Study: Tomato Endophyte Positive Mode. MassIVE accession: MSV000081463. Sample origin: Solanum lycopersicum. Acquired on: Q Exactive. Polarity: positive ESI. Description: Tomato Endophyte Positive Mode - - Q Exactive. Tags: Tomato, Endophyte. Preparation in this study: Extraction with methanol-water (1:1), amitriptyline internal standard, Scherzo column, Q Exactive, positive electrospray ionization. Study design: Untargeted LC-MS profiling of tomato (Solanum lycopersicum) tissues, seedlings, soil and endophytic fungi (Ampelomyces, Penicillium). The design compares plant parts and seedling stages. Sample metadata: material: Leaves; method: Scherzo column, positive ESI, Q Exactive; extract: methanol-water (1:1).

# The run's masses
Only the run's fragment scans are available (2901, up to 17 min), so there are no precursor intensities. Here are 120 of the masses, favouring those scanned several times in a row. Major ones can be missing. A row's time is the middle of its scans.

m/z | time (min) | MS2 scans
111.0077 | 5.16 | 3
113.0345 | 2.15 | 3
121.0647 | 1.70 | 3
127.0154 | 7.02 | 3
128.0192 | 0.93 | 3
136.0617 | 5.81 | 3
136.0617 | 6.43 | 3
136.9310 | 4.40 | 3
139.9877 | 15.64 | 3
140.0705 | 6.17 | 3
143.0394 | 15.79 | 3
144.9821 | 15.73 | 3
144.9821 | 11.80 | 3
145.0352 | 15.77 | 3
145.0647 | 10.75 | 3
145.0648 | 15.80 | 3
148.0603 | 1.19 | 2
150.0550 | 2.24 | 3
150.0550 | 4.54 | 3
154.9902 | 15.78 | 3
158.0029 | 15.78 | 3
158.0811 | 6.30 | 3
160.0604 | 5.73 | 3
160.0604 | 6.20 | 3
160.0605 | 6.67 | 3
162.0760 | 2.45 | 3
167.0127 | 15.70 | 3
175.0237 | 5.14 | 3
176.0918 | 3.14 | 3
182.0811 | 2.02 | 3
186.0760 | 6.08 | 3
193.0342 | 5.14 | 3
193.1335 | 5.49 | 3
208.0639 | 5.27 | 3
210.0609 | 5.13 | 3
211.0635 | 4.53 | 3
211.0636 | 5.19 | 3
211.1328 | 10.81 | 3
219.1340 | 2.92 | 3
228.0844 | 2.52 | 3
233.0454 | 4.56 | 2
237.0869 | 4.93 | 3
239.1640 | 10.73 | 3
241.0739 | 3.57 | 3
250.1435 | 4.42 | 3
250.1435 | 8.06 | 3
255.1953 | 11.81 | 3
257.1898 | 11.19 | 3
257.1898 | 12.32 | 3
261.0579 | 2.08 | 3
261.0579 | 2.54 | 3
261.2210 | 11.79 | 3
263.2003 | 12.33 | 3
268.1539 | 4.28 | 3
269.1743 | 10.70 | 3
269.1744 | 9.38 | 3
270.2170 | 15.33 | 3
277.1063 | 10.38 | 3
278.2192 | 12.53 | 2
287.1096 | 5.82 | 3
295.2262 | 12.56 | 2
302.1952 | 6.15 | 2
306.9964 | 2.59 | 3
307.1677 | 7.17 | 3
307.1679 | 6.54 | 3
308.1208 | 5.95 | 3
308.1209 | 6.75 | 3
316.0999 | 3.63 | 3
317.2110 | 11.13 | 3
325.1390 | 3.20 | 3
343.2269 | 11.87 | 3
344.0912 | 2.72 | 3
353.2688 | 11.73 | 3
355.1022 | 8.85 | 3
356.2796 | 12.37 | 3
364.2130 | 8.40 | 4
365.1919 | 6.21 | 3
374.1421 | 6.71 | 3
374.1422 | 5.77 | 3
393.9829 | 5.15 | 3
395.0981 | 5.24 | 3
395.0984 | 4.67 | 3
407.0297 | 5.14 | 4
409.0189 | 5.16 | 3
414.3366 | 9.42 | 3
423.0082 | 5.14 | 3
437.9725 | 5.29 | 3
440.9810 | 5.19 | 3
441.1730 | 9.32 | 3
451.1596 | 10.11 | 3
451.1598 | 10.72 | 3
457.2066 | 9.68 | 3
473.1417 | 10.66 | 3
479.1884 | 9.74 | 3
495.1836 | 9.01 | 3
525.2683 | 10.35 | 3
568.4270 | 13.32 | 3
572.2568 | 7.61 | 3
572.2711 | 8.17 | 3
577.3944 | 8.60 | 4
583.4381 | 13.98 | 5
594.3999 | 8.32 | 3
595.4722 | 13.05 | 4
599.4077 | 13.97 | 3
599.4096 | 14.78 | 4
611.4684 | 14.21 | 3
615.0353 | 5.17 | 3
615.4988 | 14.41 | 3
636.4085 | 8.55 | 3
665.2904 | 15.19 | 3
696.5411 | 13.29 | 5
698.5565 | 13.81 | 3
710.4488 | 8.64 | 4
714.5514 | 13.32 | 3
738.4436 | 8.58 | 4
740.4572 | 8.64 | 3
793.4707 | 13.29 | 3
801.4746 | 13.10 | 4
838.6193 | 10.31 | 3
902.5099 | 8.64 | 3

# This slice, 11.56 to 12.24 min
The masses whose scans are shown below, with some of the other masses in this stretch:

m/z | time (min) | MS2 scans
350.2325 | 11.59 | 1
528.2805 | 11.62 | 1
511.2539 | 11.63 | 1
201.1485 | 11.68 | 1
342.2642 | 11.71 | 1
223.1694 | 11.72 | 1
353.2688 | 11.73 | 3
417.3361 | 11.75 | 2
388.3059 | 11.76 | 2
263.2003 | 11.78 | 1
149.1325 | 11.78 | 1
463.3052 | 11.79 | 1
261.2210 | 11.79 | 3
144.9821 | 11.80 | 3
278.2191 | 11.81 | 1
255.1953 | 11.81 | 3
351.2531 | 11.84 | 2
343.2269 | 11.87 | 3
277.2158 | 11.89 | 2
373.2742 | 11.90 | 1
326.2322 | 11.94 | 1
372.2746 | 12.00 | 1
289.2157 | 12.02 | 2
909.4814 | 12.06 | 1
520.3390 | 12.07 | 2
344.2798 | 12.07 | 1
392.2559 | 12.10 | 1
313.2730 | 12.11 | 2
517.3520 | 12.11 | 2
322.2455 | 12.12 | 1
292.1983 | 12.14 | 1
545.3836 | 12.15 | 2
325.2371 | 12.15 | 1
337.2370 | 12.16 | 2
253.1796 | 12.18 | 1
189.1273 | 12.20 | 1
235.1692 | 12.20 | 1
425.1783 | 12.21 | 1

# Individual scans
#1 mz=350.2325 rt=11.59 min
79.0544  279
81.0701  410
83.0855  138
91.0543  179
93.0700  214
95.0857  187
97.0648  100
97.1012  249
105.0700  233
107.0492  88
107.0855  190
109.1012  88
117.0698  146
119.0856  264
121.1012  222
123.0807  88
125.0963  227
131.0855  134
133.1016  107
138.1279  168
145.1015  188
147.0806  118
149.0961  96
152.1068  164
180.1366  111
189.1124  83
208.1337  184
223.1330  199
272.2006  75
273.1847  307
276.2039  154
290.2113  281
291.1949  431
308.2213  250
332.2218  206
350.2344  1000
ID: Composition C20H32NO4+; not identified further.
Fragment ions:
m/z 350.2344 C20H32NO4+ precursor
m/z 332.2218 C20H30NO3+ (H2O lost)
m/z 308.2213 C18H30NO3+ (C2H2O lost)
m/z 291.1949 C18H27O3+ (C2H5NO lost)
m/z 290.2113 C18H28NO2+ (C2H4O2 lost)
m/z 273.1847 C18H25O2+ (C2H7NO2 lost)
m/z 272.2006 C18H26NO+ (C2H6O3 lost)
m/z 223.1330 C13H19O3+
m/z 208.1337 C12H18NO2+
m/z 189.1124 C9H17O4+
m/z 152.1068 C9H14NO+
m/z 149.0961 C10H13O+
m/z 147.0806 C10H11O+
m/z 145.1015 C11H13+
m/z 138.1279 C9H16N+
m/z 133.1016 C10H13+
m/z 131.0855 C10H11+
m/z 125.0963 C8H13O+
m/z 123.0807 C8H11O+
m/z 121.1012 C9H13+
m/z 119.0856 C9H11+
m/z 117.0698 C9H9+
m/z 109.1012 C8H13+
m/z 107.0855 C8H11+
m/z 107.0492 C7H7O+
m/z 105.0700 C8H9+
m/z 97.1012 C7H13+
m/z 97.0648 C6H9O+
m/z 95.0857 C7H11+
m/z 93.0700 C7H9+
m/z 91.0543 C7H7+
m/z 83.0855 C6H11+
m/z 81.0701 C6H9+
m/z 79.0544 C6H7+

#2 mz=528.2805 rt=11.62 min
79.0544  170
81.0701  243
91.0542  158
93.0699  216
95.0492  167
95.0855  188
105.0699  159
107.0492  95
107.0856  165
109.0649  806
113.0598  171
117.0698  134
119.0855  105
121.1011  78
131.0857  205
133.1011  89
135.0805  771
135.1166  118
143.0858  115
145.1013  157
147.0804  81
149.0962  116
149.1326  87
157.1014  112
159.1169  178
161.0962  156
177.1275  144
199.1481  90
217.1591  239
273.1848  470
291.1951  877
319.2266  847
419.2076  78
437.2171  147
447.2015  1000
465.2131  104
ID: C26H42NO10+; most likely C26H38O10 as [M+NH4]+. No structure assigned.
Fragment ions:
m/z 465.2131 C24H33O9+
m/z 447.2015 C24H31O8+
m/z 437.2171 C23H33O8+ (C3H9NO2 lost)
m/z 419.2076 C23H31O7+
m/z 319.2266 C20H31O3+
m/z 291.1951 C18H27O3+
m/z 273.1848 C18H25O2+
m/z 217.1591 C15H21O+
m/z 199.1481 C15H19+
m/z 177.1275 C12H17O+
m/z 161.0962 C11H13O+
m/z 159.1169 C12H15+
m/z 157.1014 C12H13+
m/z 149.1326 C11H17+
m/z 149.0962 C10H13O+
m/z 147.0804 C10H11O+
m/z 145.1013 C11H13+
m/z 143.0858 C11H11+
m/z 135.1166 C10H15+
m/z 135.0805 C9H11O+
m/z 133.1011 C10H13+
m/z 131.0857 C10H11+
m/z 121.1011 C9H13+
m/z 119.0855 C9H11+
m/z 117.0698 C9H9+
m/z 113.0598 C6H9O2+
m/z 109.0649 C7H9O+
m/z 107.0856 C8H11+
m/z 107.0492 C7H7O+
m/z 105.0699 C8H9+
m/z 95.0855 C7H11+
m/z 95.0492 C6H7O+
m/z 93.0699 C7H9+
m/z 91.0542 C7H7+
m/z 81.0701 C6H9+
m/z 79.0544 C6H7+

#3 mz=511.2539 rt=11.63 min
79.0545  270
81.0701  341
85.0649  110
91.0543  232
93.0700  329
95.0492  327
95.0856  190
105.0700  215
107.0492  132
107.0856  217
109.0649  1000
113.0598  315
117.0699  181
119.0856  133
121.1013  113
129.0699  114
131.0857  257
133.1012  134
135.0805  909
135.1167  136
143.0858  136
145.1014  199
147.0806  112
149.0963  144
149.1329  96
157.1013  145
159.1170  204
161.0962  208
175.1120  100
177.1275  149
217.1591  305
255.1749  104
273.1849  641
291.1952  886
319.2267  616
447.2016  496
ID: Comes out with scan 2, and the two masses fit one molecule, C26H38O10, as [M+NH4]+ there and [M+H]+ here. The ion is then C26H39O10+.
Fragment ions:
m/z 447.2016 C24H31O8+
m/z 319.2267 C20H31O3+
m/z 291.1952 C18H27O3+
m/z 273.1849 C18H25O2+
m/z 255.1749 C18H23O+
m/z 217.1591 C15H21O+
m/z 177.1275 C12H17O+
m/z 175.1120 C12H15O+
m/z 161.0962 C11H13O+
m/z 159.1170 C12H15+
m/z 157.1013 C12H13+
m/z 149.1329 C11H17+
m/z 149.0963 C10H13O+
m/z 147.0806 C10H11O+
m/z 145.1014 C11H13+
m/z 143.0858 C11H11+
m/z 135.1167 C10H15+
m/z 135.0805 C9H11O+
m/z 133.1012 C10H13+
m/z 131.0857 C10H11+
m/z 129.0699 C10H9+
m/z 121.1013 C9H13+
m/z 119.0856 C9H11+
m/z 117.0699 C9H9+
m/z 113.0598 C6H9O2+
m/z 109.0649 C7H9O+
m/z 107.0856 C8H11+
m/z 107.0492 C7H7O+
m/z 105.0700 C8H9+
m/z 95.0856 C7H11+
m/z 95.0492 C6H7O+
m/z 93.0700 C7H9+
m/z 91.0543 C7H7+
m/z 85.0649 C5H9O+
m/z 81.0701 C6H9+
m/z 79.0545 C6H7+

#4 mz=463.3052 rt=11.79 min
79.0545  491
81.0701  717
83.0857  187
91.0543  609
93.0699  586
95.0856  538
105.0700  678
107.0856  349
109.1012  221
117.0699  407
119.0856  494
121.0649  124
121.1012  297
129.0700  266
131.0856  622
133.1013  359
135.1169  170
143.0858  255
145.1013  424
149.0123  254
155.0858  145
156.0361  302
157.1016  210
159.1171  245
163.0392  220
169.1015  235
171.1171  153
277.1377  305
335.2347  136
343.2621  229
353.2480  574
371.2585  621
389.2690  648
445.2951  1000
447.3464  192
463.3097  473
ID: Composition C27H43O6+; not identified further.
Fragment ions:
m/z 463.3097 C27H43O6+ precursor
m/z 445.2951 C27H41O5+ (H2O lost)
m/z 389.2690 C24H37O4+ (C3H6O2 lost)
m/z 371.2585 C24H35O3+ (C3H8O3 lost)
m/z 353.2480 C24H33O2+
m/z 343.2621 C23H35O2+
m/z 171.1171 C13H15+
m/z 169.1015 C13H13+
m/z 163.0392 C9H7O3+
m/z 159.1171 C12H15+
m/z 157.1016 C12H13+
m/z 155.0858 C12H11+
m/z 145.1013 C11H13+
m/z 143.0858 C11H11+
m/z 135.1169 C10H15+
m/z 133.1013 C10H13+
m/z 131.0856 C10H11+
m/z 129.0700 C10H9+
m/z 121.1012 C9H13+
m/z 121.0649 C8H9O+
m/z 119.0856 C9H11+
m/z 117.0699 C9H9+
m/z 109.1012 C8H13+
m/z 107.0856 C8H11+
m/z 105.0700 C8H9+
m/z 95.0856 C7H11+
m/z 93.0699 C7H9+
m/z 91.0543 C7H7+
m/z 83.0857 C6H11+
m/z 81.0701 C6H9+
m/z 79.0545 C6H7+

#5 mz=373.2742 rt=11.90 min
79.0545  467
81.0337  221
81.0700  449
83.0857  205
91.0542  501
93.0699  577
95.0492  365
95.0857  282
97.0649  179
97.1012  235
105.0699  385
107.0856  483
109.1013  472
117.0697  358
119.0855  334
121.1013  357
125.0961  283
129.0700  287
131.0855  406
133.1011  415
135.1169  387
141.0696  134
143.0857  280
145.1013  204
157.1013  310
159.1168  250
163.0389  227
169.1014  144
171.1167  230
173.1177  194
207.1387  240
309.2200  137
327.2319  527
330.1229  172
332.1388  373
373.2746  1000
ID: Composition C24H37O3+; not identified further.
Fragment ions:
m/z 373.2746 C24H37O3+ precursor
m/z 327.2319 C22H31O2+ (C2H6O lost)
m/z 207.1387 C13H19O2+
m/z 173.1177 C9H17O3+
m/z 171.1167 C13H15+
m/z 169.1014 C13H13+
m/z 163.0389 C9H7O3+
m/z 159.1168 C12H15+
m/z 157.1013 C12H13+
m/z 145.1013 C11H13+
m/z 143.0857 C11H11+
m/z 141.0696 C11H9+
m/z 135.1169 C10H15+
m/z 133.1011 C10H13+
m/z 131.0855 C10H11+
m/z 129.0700 C10H9+
m/z 125.0961 C8H13O+
m/z 121.1013 C9H13+
m/z 119.0855 C9H11+
m/z 117.0697 C9H9+
m/z 109.1013 C8H13+
m/z 107.0856 C8H11+
m/z 105.0699 C8H9+
m/z 97.1012 C7H13+
m/z 97.0649 C6H9O+
m/z 95.0857 C7H11+
m/z 95.0492 C6H7O+
m/z 93.0699 C7H9+
m/z 91.0542 C7H7+
m/z 83.0857 C6H11+
m/z 81.0700 C6H9+
m/z 81.0337 C5H5O+
m/z 79.0545 C6H7+

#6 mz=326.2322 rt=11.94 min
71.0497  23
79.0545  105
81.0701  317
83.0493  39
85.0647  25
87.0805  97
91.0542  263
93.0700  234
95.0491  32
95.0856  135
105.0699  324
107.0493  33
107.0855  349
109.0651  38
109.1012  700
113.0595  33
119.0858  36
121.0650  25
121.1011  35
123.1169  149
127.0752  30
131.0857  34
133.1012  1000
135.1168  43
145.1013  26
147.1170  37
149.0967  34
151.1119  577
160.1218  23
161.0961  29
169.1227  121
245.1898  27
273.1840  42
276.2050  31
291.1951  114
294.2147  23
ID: Composition C18H32NO4+; not identified further.
Fragment ions:
m/z 291.1951 C18H27O3+ (H2O + NH3 lost)
m/z 273.1840 C18H25O2+ (2 H2O + NH3 lost)
m/z 169.1227 C10H17O2+
m/z 151.1119 C10H15O+
m/z 135.1168 C10H15+
m/z 133.1012 C10H13+
m/z 123.1169 C9H15+
m/z 109.1012 C8H13+
m/z 107.0855 C8H11+
m/z 105.0699 C8H9+
m/z 95.0856 C7H11+
m/z 93.0700 C7H9+
m/z 91.0542 C7H7+
m/z 87.0805 C5H11O+
m/z 81.0701 C6H9+
m/z 79.0545 C6H7+

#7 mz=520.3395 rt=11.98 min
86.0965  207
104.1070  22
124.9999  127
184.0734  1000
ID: C26H51NO7P+; most likely C26H50NO7P as [M+H]+. No structure assigned.
Fragment ions:
m/z 184.0734 C5H15NO4P+
m/z 124.9999 C2H6O4P+
m/z 86.0965 C5H12N+

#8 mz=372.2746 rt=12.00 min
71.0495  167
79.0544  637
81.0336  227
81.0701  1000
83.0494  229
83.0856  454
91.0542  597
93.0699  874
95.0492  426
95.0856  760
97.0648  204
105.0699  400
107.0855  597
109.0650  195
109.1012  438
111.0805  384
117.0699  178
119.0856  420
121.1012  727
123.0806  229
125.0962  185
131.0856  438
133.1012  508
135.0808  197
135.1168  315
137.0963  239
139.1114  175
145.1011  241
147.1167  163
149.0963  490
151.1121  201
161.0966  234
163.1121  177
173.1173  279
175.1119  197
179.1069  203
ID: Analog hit: MG 18:3 | [M+NH4]+ | delta +1.9793 | +O -CH2. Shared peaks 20, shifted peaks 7. So [M+NH4]+ of C20H34O5. The scaffold is a hypothesis.
Fragment ions:
m/z 175.1119 C12H15O+
m/z 163.1121 C11H15O+
m/z 161.0966 C11H13O+
m/z 151.1121 C10H15O+
m/z 149.0963 C10H13O+
m/z 147.1167 C11H15+
m/z 145.1011 C11H13+
m/z 137.0963 C9H13O+
m/z 135.1168 C10H15+
m/z 135.0808 C9H11O+
m/z 133.1012 C10H13+
m/z 131.0856 C10H11+
m/z 125.0962 C8H13O+
m/z 123.0806 C8H11O+
m/z 121.1012 C9H13+
m/z 119.0856 C9H11+
m/z 117.0699 C9H9+
m/z 111.0805 C7H11O+
m/z 109.1012 C8H13+
m/z 109.0650 C7H9O+
m/z 107.0855 C8H11+
m/z 105.0699 C8H9+
m/z 97.0648 C6H9O+
m/z 95.0856 C7H11+
m/z 95.0492 C6H7O+
m/z 93.0699 C7H9+
m/z 91.0542 C7H7+
m/z 83.0856 C6H11+
m/z 83.0494 C5H7O+
m/z 81.0701 C6H9+
m/z 81.0336 C5H5O+
m/z 79.0544 C6H7+

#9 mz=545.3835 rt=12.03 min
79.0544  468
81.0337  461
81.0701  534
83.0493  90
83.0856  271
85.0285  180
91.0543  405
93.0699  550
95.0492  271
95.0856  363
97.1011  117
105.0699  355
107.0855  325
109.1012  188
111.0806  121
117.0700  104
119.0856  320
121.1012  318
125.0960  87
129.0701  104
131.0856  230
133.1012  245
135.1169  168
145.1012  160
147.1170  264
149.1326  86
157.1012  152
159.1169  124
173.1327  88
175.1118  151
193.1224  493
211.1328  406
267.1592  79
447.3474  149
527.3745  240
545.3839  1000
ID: Composition C33H53O6+; not identified further.
Fragment ions:
m/z 545.3839 C33H53O6+ precursor
m/z 527.3745 C33H51O5+ (H2O lost)
m/z 447.3474 C28H47O4+ (C5H6O2 lost)
m/z 267.1592 C15H23O4+
m/z 211.1328 C12H19O3+
m/z 193.1224 C12H17O2+
m/z 175.1118 C12H15O+
m/z 173.1327 C13H17+
m/z 159.1169 C12H15+
m/z 157.1012 C12H13+
m/z 149.1326 C11H17+
m/z 147.1170 C11H15+
m/z 145.1012 C11H13+
m/z 135.1169 C10H15+
m/z 133.1012 C10H13+
m/z 131.0856 C10H11+
m/z 129.0701 C10H9+
m/z 125.0960 C8H13O+
m/z 121.1012 C9H13+
m/z 119.0856 C9H11+
m/z 117.0700 C9H9+
m/z 111.0806 C7H11O+
m/z 109.1012 C8H13+
m/z 107.0855 C8H11+
m/z 105.0699 C8H9+
m/z 97.1011 C7H13+
m/z 95.0856 C7H11+
m/z 95.0492 C6H7O+
m/z 93.0699 C7H9+
m/z 91.0543 C7H7+
m/z 85.0285 C4H5O2+
m/z 83.0856 C6H11+
m/z 83.0493 C5H7O+
m/z 81.0701 C6H9+
m/z 81.0337 C5H5O+
m/z 79.0544 C6H7+

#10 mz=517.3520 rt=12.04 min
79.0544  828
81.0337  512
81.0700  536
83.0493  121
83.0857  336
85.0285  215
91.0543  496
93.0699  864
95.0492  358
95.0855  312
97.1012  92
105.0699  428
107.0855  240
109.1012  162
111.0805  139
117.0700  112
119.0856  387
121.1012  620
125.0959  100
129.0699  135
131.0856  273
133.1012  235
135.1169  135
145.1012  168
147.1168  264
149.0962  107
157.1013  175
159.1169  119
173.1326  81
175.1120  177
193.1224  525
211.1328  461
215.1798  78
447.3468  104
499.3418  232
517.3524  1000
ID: Composition C31H49O6+; not identified further.
Fragment ions:
m/z 517.3524 C31H49O6+ precursor
m/z 499.3418 C31H47O5+ (H2O lost)
m/z 447.3468 C28H47O4+ (C3H2O2 lost)
m/z 215.1798 C16H23+
m/z 211.1328 C12H19O3+
m/z 193.1224 C12H17O2+
m/z 175.1120 C12H15O+
m/z 173.1326 C13H17+
m/z 159.1169 C12H15+
m/z 157.1013 C12H13+
m/z 149.0962 C10H13O+
m/z 147.1168 C11H15+
m/z 145.1012 C11H13+
m/z 135.1169 C10H15+
m/z 133.1012 C10H13+
m/z 131.0856 C10H11+
m/z 129.0699 C10H9+
m/z 125.0959 C8H13O+
m/z 121.1012 C9H13+
m/z 119.0856 C9H11+
m/z 117.0700 C9H9+
m/z 111.0805 C7H11O+
m/z 109.1012 C8H13+
m/z 107.0855 C8H11+
m/z 105.0699 C8H9+
m/z 97.1012 C7H13+
m/z 95.0855 C7H11+
m/z 95.0492 C6H7O+
m/z 93.0699 C7H9+
m/z 91.0543 C7H7+
m/z 85.0285 C4H5O2+
m/z 83.0857 C6H11+
m/z 83.0493 C5H7O+
m/z 81.0700 C6H9+
m/z 81.0337 C5H5O+
m/z 79.0544 C6H7+

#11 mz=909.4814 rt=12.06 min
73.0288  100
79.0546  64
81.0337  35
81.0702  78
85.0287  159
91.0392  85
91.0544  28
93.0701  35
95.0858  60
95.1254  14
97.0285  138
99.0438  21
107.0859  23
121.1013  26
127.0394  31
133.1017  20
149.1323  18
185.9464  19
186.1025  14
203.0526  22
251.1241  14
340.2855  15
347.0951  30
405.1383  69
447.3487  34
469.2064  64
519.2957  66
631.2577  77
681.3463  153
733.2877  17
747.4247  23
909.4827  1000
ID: Ion formula probably C45H74NaO17+.
Fragment ions:
m/z 909.4827 C45H74NaO17+ precursor
m/z 519.2957 C29H43O8+
m/z 447.3487 C28H47O4+
m/z 347.0951 C12H20NaO10+
m/z 203.0526 C6H12NaO6+
m/z 149.1323 C11H17+
m/z 133.1017 C10H13+
m/z 127.0394 C6H7O3+
m/z 121.1013 C9H13+
m/z 107.0859 C8H11+
m/z 99.0438 C5H7O2+
m/z 97.0285 C5H5O2+
m/z 95.0858 C7H11+
m/z 93.0701 C7H9+
m/z 91.0544 C7H7+
m/z 91.0392 C3H7O3+
m/z 85.0287 C4H5O2+
m/z 81.0702 C6H9+
m/z 81.0337 C5H5O+
m/z 79.0546 C6H7+
m/z 73.0288 C3H5O2+

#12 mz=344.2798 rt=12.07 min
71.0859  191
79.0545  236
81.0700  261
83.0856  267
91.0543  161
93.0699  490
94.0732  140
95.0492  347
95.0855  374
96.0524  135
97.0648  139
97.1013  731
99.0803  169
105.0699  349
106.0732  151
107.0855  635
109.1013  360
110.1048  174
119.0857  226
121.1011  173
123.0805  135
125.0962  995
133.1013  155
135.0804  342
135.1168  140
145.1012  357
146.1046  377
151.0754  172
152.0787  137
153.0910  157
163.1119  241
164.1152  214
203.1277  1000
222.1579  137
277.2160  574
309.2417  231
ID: C19H38NO4+; most likely C19H34O4 as [M+NH4]+. No structure assigned. Likely class: Fatty Acyls.
Fragment ions:
m/z 309.2417 C19H33O3+ (H2O + NH3 lost)
m/z 277.2160 C18H29O2+
m/z 203.1277 C10H19O4+
m/z 163.1119 C11H15O+
m/z 153.0910 C9H13O2+
m/z 151.0754 C9H11O2+
m/z 145.1012 C11H13+
m/z 135.1168 C10H15+
m/z 135.0804 C9H11O+
m/z 133.1013 C10H13+
m/z 125.0962 C8H13O+
m/z 123.0805 C8H11O+
m/z 121.1011 C9H13+
m/z 119.0857 C9H11+
m/z 109.1013 C8H13+
m/z 107.0855 C8H11+
m/z 105.0699 C8H9+
m/z 99.0803 C6H11O+
m/z 97.1013 C7H13+
m/z 97.0648 C6H9O+
m/z 95.0855 C7H11+
m/z 95.0492 C6H7O+
m/z 93.0699 C7H9+
m/z 91.0543 C7H7+
m/z 83.0856 C6H11+
m/z 81.0700 C6H9+
m/z 79.0545 C6H7+
m/z 71.0859 C5H11+

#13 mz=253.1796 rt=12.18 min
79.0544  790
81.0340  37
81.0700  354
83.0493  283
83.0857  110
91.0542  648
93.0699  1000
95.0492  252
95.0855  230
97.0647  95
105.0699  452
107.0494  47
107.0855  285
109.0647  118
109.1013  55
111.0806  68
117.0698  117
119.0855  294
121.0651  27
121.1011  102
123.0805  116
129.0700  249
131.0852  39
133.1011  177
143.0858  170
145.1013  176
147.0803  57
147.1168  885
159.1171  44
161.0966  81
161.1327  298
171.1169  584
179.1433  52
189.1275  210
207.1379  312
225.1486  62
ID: Composition C15H25O3+; not identified further.
Fragment ions:
m/z 225.1486 C13H21O3+ (C2H4 lost)
m/z 207.1379 C13H19O2+ (C2H6O lost)
m/z 189.1275 C13H17O+
m/z 179.1433 C12H19O+ (C3H6O2 lost)
m/z 171.1169 C13H15+
m/z 161.1327 C12H17+ (C3H8O3 lost)
m/z 159.1171 C12H15+
m/z 147.1168 C11H15+
m/z 133.1011 C10H13+
m/z 129.0700 C10H9+
m/z 123.0805 C8H11O+
m/z 121.1011 C9H13+
m/z 119.0855 C9H11+
m/z 117.0698 C9H9+
m/z 111.0806 C7H11O+
m/z 109.1013 C8H13+
m/z 109.0647 C7H9O+
m/z 107.0855 C8H11+
m/z 107.0494 C7H7O+
m/z 105.0699 C8H9+
m/z 97.0647 C6H9O+
m/z 95.0855 C7H11+
m/z 95.0492 C6H7O+
m/z 93.0699 C7H9+
m/z 91.0542 C7H7+
m/z 83.0857 C6H11+
m/z 83.0493 C5H7O+
m/z 81.0700 C6H9+
m/z 79.0544 C6H7+

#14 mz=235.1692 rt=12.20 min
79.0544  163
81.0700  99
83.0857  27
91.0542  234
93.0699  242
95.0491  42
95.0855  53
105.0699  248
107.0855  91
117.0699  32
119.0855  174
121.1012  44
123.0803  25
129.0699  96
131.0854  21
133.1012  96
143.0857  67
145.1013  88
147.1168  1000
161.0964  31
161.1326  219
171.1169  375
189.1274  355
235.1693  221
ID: Composition C15H23O2+; not identified further.
Fragment ions:
m/z 235.1693 C15H23O2+ precursor
m/z 189.1274 C13H17O+ (C2H6O lost)
m/z 171.1169 C13H15+
m/z 161.1326 C12H17+ (C3H6O2 lost)
m/z 147.1168 C11H15+ (C4H8O2 lost)
m/z 145.1013 C11H13+ (C4H10O2 lost)
m/z 133.1012 C10H13+
m/z 129.0699 C10H9+
m/z 121.1012 C9H13+
m/z 119.0855 C9H11+
m/z 107.0855 C8H11+
m/z 105.0699 C8H9+
m/z 95.0855 C7H11+
m/z 95.0491 C6H7O+
m/z 93.0699 C7H9+
m/z 91.0542 C7H7+
m/z 81.0700 C6H9+
m/z 79.0544 C6H7+

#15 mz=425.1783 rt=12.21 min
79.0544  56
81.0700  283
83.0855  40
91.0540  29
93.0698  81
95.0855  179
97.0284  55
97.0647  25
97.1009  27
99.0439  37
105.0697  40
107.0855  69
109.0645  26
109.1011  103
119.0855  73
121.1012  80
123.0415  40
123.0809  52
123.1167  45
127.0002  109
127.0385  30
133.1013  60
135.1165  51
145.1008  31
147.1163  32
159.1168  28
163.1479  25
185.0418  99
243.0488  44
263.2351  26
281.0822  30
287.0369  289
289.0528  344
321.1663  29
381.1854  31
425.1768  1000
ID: C19H30NaO9+; most likely C19H30O9 as [M+Na]+. No structure assigned.
Fragment ions:
m/z 425.1768 C19H30NaO9+ precursor
m/z 321.1663 C16H26NaO5+
m/z 289.0528 C9H14NaO9+
m/z 287.0369 C9H12NaO9+
m/z 185.0418 C6H10NaO5+
m/z 163.1479 C12H19+
m/z 159.1168 C12H15+
m/z 147.1163 C11H15+
m/z 145.1008 C11H13+
m/z 135.1165 C10H15+
m/z 133.1013 C10H13+
m/z 127.0385 C6H7O3+
m/z 127.0002 C3H4NaO4+
m/z 123.1167 C9H15+
m/z 123.0809 C8H11O+
m/z 123.0415 C5H8NaO2+
m/z 121.1012 C9H13+
m/z 119.0855 C9H11+
m/z 109.1011 C8H13+
m/z 109.0645 C7H9O+
m/z 107.0855 C8H11+
m/z 105.0697 C8H9+
m/z 99.0439 C5H7O2+
m/z 97.1009 C7H13+
m/z 97.0647 C6H9O+
m/z 97.0284 C5H5O2+
m/z 95.0855 C7H11+
m/z 93.0698 C7H9+
m/z 91.0540 C7H7+
m/z 83.0855 C6H11+
m/z 81.0700 C6H9+
m/z 79.0544 C6H7+
Candidates for C19H30O9 [M+Na]+, with the chance of each:
C=CC(C)(CCC=C(C)C)OC1OC(COC(=O)CC(=O)O)C(O)C(O)C1O (0.23)
CC(C)=CCCC(C)=CCOC1OC(COC(=O)CC(=O)O)C(O)C(O)C1O (0.16)
something else (0.61)

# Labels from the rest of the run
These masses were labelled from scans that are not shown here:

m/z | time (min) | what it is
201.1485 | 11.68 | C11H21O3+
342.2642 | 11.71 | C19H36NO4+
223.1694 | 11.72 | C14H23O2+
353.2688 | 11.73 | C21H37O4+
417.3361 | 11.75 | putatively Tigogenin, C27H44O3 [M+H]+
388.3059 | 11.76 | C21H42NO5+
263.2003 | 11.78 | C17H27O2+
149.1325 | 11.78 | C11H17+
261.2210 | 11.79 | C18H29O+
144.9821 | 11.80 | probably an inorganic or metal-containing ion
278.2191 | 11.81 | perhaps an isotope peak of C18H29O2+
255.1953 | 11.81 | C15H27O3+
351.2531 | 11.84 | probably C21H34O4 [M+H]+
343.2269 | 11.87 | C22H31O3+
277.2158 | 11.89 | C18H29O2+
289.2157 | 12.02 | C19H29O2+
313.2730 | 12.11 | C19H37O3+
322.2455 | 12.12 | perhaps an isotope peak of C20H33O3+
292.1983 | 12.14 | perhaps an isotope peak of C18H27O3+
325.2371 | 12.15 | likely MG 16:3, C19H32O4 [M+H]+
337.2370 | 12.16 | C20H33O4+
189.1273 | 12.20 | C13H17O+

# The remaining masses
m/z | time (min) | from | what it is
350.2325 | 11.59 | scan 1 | C20H32NO4+
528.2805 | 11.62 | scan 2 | probably C26H38O10 [M+NH4]+
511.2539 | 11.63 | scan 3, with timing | probably [M+H]+ of the molecule that gives 528.2805 (C26H38O10)
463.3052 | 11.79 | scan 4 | C27H43O6+
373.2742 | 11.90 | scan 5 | C24H37O3+
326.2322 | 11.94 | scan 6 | C18H32NO4+
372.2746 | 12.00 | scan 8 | probably C20H34O5 [M+NH4]+
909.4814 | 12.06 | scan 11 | tentatively C45H74NaO17+
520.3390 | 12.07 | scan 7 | probably C26H50NO7P [M+H]+
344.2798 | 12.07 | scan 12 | probably C19H34O4 [M+NH4]+
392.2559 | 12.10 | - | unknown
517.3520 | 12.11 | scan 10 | C31H49O6+
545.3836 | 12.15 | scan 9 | C33H53O6+
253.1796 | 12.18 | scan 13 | C15H25O3+
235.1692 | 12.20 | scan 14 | C15H23O2+
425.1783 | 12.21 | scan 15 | probably C19H30O9 [M+Na]+

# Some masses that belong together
- At 11.62 min, 2 masses probably come from one molecule, C26H38O10: 528.2805 [M+NH4]+ and 511.2539 [M+H]+.